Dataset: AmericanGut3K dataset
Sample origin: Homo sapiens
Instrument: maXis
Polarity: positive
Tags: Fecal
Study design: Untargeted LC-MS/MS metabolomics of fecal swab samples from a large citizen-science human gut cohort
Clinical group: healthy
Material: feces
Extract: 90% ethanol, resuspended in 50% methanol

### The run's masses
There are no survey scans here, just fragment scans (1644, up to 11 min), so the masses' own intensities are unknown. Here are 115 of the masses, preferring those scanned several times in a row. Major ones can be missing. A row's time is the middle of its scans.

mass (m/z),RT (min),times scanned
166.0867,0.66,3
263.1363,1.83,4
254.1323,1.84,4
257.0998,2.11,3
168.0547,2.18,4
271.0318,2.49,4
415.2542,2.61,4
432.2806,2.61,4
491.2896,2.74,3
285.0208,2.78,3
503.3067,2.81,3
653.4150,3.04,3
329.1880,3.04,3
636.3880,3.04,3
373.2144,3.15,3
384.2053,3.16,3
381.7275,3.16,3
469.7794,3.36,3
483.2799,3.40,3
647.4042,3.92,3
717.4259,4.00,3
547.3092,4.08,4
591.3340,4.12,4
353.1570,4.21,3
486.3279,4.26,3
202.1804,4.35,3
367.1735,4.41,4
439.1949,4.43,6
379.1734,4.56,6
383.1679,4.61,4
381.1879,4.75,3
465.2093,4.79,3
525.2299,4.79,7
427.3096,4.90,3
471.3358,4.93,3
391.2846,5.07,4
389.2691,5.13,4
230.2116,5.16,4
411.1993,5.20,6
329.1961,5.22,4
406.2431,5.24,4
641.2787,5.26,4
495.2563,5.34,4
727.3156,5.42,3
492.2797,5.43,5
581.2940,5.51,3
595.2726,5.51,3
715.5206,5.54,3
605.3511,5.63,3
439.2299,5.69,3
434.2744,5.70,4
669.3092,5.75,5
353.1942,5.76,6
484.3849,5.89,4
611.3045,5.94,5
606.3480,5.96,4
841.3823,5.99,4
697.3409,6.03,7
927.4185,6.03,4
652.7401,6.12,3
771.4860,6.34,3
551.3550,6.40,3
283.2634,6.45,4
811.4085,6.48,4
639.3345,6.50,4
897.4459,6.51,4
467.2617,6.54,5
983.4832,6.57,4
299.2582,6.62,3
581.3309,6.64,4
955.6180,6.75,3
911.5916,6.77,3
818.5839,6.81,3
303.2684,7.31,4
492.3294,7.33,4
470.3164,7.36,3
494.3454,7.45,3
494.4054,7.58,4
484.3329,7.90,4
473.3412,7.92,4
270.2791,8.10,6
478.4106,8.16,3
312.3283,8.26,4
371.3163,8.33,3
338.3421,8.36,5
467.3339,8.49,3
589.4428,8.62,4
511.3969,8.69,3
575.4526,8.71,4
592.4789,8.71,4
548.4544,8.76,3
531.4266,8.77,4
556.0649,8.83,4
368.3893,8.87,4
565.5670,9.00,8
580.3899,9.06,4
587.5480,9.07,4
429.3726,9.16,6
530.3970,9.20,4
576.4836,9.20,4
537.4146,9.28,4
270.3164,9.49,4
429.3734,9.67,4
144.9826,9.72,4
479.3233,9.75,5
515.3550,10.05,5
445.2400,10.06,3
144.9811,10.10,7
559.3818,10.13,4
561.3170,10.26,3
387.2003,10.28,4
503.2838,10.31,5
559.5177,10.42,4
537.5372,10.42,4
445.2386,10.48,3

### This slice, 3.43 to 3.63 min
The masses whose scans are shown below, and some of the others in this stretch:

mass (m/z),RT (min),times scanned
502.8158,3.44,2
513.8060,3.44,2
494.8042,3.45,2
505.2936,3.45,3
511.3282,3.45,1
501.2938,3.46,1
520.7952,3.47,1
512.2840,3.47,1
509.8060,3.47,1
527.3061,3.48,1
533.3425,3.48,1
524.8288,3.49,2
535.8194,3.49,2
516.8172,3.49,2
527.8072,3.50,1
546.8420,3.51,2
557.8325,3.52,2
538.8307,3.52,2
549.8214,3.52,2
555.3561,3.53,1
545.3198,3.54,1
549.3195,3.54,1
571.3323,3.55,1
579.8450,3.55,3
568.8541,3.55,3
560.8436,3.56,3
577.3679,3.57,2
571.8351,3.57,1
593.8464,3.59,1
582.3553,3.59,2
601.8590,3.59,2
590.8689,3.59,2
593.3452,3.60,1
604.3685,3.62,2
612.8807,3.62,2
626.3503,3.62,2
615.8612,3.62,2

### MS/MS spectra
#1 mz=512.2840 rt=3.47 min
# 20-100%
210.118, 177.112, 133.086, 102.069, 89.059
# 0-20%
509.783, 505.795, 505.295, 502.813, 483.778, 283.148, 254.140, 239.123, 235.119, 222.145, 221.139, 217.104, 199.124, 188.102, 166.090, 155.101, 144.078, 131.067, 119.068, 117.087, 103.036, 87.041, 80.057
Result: Tentative composition C26H42NO9+. Another ion of the same compound would help confirm this.
Peak assignments:
89.059: C4H9O2+
221.139: C10H21O5+
254.140: C13H20NO4+

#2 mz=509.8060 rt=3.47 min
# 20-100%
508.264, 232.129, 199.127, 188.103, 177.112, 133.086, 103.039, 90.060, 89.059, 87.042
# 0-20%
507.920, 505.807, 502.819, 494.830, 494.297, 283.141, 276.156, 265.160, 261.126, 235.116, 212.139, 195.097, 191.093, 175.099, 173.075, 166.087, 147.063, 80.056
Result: Fragments with one fitting formula: 103.039 C4H7O3+, 89.059 C4H9O2+.

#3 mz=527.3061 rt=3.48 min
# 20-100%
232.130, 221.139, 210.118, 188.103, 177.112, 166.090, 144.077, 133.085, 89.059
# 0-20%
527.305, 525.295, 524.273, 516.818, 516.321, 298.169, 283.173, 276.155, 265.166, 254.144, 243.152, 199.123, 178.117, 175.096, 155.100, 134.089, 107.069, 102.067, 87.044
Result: Tentative composition C24H47O12+. A better scan would help confirm this.
Peak assignments:
87.044: C4H7O2+
89.059: C4H9O2+
107.069: C4H11O3+
175.096: C8H15O4+
221.139: C10H21O5+
283.173: C12H27O7+
527.305: C24H47O12+ (precursor)

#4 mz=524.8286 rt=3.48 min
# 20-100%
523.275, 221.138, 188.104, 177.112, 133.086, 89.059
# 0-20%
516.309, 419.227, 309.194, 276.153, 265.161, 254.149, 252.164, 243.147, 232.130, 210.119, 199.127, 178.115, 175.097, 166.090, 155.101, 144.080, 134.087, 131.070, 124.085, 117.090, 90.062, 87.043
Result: Fragments with one fitting formula: 89.059 C4H9O2+, 87.043 C4H7O2+.

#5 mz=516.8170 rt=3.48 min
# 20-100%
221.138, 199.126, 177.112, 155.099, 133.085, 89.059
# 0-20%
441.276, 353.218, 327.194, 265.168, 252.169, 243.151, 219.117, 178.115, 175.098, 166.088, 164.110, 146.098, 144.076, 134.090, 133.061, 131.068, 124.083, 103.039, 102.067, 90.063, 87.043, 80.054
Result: Fragments with one fitting formula: 144.076 C5H10N3O2+, 103.039 C4H7O3+, 89.059 C4H9O2+, 87.043 C4H7O2+.

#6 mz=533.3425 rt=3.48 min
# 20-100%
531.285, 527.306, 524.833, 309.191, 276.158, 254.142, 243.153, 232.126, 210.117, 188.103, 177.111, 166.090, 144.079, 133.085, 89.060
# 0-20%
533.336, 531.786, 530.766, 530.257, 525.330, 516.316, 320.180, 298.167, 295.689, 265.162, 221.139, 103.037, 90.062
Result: Precursor loses NH3 to 516.316. Fragments with one fitting formula: 89.060 C4H9O2+.

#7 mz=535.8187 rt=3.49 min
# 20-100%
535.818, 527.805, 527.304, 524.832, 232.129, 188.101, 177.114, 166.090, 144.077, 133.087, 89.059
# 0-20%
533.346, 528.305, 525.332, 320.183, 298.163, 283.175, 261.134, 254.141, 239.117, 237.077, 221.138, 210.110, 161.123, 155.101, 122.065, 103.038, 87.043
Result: Fragments with one fitting formula: 103.038 C4H7O3+, 89.059 C4H9O2+, 87.043 C4H7O2+.

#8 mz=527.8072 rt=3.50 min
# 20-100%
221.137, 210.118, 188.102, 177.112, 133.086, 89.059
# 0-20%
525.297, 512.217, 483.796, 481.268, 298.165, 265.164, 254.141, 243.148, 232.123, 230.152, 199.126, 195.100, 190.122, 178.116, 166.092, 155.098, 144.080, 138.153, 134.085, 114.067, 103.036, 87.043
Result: Fragments with one fitting formula: 144.080 C10H10N+, 89.059 C4H9O2+, 87.043 C4H7O2+.

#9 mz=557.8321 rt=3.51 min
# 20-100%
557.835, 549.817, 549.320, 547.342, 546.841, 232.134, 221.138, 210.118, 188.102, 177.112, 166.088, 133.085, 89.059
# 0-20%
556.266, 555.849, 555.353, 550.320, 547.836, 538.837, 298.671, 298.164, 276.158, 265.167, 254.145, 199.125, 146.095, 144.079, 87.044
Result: Fragments with one fitting formula: 89.059 C4H9O2+, 87.044 C4H7O2+.

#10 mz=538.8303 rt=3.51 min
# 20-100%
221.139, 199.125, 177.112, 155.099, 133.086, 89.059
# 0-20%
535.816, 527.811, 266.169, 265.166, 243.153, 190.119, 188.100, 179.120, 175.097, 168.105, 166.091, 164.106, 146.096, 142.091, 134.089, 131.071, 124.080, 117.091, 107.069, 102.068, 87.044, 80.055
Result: Fragments with one fitting formula: 131.071 C6H11O3+, 89.059 C4H9O2+, 87.044 C4H7O2+.

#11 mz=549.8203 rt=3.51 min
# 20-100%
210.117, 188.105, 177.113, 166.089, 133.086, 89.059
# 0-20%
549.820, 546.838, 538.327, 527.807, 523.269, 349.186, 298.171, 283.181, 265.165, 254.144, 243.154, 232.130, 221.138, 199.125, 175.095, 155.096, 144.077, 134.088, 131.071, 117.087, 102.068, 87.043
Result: Fragments with one fitting formula: 131.071 C6H11O3+, 89.059 C4H9O2+, 87.043 C4H7O2+.

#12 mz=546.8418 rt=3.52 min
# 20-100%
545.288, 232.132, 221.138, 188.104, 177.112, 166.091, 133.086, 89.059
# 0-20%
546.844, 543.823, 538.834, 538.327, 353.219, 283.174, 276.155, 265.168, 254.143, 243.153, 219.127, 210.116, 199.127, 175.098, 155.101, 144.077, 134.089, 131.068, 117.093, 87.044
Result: Fragments with one fitting formula: 89.059 C4H9O2+, 87.044 C4H7O2+.

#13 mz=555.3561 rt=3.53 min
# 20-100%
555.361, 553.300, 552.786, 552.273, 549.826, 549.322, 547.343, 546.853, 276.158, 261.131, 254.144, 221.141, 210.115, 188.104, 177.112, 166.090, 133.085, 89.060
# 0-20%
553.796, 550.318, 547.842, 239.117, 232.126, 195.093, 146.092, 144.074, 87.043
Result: Tentative composition C30H51O9+. A better scan would help confirm this. Some main peaks are unassigned, so the spectrum may be mixed.

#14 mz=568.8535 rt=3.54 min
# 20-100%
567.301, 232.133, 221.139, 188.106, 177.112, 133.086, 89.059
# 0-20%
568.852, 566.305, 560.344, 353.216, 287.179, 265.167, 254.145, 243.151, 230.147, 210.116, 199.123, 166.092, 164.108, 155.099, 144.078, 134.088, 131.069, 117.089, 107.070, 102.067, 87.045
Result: Fragments with one fitting formula: 107.070 C4H11O3+, 89.059 C4H9O2+, 87.045 C4H7O2+.

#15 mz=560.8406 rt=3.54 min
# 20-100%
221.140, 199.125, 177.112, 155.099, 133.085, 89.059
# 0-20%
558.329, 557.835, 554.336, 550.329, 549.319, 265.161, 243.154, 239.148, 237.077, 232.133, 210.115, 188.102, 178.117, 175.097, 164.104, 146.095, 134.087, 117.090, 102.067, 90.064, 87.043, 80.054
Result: Fragments with one fitting formula: 89.059 C4H9O2+, 87.043 C4H7O2+.

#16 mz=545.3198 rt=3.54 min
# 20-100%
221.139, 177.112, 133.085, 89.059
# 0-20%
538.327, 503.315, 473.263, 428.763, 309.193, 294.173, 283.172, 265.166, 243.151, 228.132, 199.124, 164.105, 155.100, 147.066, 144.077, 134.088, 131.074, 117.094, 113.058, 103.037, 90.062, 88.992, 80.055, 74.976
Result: Tentative composition C24H49O13+. A better scan would help confirm this.
Peak assignments:
89.059: C4H9O2+
147.066: C6H11O4+
221.139: C10H21O5+

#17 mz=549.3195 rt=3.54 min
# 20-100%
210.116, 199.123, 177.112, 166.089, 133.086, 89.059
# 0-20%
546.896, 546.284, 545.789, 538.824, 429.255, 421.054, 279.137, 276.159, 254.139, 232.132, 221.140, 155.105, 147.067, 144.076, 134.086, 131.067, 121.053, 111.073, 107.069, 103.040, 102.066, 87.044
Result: Fragments with one fitting formula: 144.076 C5H10N3O2+, 102.066 C3H8N3O+, 89.059 C4H9O2+, 87.044 C4H7O2+.

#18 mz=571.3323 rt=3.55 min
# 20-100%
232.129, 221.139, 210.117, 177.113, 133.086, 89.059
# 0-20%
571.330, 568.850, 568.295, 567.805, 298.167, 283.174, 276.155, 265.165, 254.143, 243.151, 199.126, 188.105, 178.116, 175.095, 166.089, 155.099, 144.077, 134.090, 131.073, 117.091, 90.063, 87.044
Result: Tentative composition C26H51O13+. This spectrum alone may not be enough to confirm it.
Peak assignments:
87.044: C4H7O2+
89.059: C4H9O2+
117.091: C6H13O2+
175.095: C8H15O4+
221.139: C10H21O5+
265.165: C12H25O6+
283.174: C12H27O7+
571.330: C26H51O13+ (precursor)

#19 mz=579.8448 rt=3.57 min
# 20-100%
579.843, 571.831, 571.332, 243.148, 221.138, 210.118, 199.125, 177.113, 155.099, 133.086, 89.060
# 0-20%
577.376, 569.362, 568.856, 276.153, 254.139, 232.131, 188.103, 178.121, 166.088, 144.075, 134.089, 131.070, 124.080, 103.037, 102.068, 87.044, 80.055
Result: Fragments with one fitting formula: 131.070 C6H11O3+, 89.060 C4H9O2+, 87.044 C4H7O2+.

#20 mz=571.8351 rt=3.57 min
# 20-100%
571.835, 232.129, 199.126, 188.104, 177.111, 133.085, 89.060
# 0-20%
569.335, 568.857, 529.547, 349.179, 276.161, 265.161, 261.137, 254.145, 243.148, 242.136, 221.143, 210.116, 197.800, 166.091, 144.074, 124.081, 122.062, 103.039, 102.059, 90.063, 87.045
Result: Fragments with one fitting formula: 103.039 C4H7O3+, 89.060 C4H9O2+.

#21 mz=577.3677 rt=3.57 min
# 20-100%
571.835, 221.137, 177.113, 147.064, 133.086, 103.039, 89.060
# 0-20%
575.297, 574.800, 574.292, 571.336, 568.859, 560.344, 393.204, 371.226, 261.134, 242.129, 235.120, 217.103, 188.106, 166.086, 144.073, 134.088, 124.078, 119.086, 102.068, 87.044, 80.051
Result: Fragments with one fitting formula: 119.086 C9H11+, 103.039 C4H7O3+, 89.060 C4H9O2+, 87.044 C4H7O2+. Candidate ion formulas, none certain: C28H53N2O10+, score 0.33.

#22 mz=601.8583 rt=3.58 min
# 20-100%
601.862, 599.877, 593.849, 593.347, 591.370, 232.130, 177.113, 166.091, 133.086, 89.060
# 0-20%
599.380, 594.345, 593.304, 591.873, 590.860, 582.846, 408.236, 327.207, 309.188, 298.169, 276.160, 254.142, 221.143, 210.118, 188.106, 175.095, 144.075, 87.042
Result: Fragments with one fitting formula: 89.060 C4H9O2+.

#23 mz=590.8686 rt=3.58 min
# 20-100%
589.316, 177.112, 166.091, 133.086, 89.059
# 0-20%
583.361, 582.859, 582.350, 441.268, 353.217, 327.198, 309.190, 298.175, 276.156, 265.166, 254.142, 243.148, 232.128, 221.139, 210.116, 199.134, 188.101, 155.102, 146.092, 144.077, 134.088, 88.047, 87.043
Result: Fragments with one fitting formula: 89.059 C4H9O2+, 87.043 C4H7O2+.

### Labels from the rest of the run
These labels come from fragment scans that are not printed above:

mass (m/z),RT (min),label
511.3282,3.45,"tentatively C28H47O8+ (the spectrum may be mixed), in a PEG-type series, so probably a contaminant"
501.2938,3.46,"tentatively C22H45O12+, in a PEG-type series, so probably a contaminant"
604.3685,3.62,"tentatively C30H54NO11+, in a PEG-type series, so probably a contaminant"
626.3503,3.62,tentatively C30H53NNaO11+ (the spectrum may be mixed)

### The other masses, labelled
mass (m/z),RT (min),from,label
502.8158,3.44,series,"likely an ethoxylated polymer, in a series 44.026 Da apart in neutral mass"
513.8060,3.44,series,"likely an ethoxylated polymer, in a series 44.026 Da apart in neutral mass"
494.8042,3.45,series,"likely an ethoxylated polymer, in a series 44.026 Da apart in neutral mass"
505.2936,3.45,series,"likely an ethoxylated polymer, in a series 44.026 Da apart in neutral mass"
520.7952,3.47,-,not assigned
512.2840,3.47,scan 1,tentatively C26H42NO9+
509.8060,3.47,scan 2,not assigned
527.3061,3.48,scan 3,"tentatively C24H47O12+, in a PEG-type series, so probably a contaminant"
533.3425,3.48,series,"likely an ethoxylated polymer, in a series 44.026 Da apart in neutral mass"
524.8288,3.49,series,"likely an ethoxylated polymer, in a series 44.026 Da apart in neutral mass"
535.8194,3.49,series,"likely an ethoxylated polymer, in a series 44.026 Da apart in neutral mass"
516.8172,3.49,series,"likely an ethoxylated polymer, in a series 44.026 Da apart in neutral mass"
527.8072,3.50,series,"likely an ethoxylated polymer, in a series 44.026 Da apart in neutral mass"
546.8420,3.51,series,"likely an ethoxylated polymer, in a series 44.026 Da apart in neutral mass"
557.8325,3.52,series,"likely an ethoxylated polymer, in a series 44.026 Da apart in neutral mass"
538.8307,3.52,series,"likely an ethoxylated polymer, in a series 44.026 Da apart in neutral mass"
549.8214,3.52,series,"likely an ethoxylated polymer, in a series 44.026 Da apart in neutral mass"
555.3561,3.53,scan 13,"tentatively C30H51O9+ (the spectrum may be mixed), in a PEG-type series, so probably a contaminant"
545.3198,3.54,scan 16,"tentatively C24H49O13+, in a PEG-type series, so probably a contaminant"
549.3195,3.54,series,"likely an ethoxylated polymer, in a series 44.026 Da apart in neutral mass"
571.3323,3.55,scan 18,"tentatively C26H51O13+, in a PEG-type series, so probably a contaminant"
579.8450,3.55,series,"likely an ethoxylated polymer, in a series 44.026 Da apart in neutral mass"
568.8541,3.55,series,"likely an ethoxylated polymer, in a series 44.026 Da apart in neutral mass"
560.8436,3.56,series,"likely an ethoxylated polymer, in a series 44.026 Da apart in neutral mass"
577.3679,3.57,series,"likely an ethoxylated polymer, in a series 44.026 Da apart in neutral mass"
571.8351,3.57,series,"likely an ethoxylated polymer, in a series 44.026 Da apart in neutral mass"
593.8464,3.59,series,"likely an ethoxylated polymer, in a series 44.026 Da apart in neutral mass"
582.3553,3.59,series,"likely an ethoxylated polymer, in a series 44.026 Da apart in neutral mass"
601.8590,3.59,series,"likely an ethoxylated polymer, in a series 44.026 Da apart in neutral mass"
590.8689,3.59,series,"likely an ethoxylated polymer, in a series 44.026 Da apart in neutral mass"
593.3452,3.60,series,"likely an ethoxylated polymer, in a series 44.026 Da apart in neutral mass"
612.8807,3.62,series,"likely an ethoxylated polymer, in a series 44.026 Da apart in neutral mass"
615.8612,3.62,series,"likely an ethoxylated polymer, in a series 44.026 Da apart in neutral mass"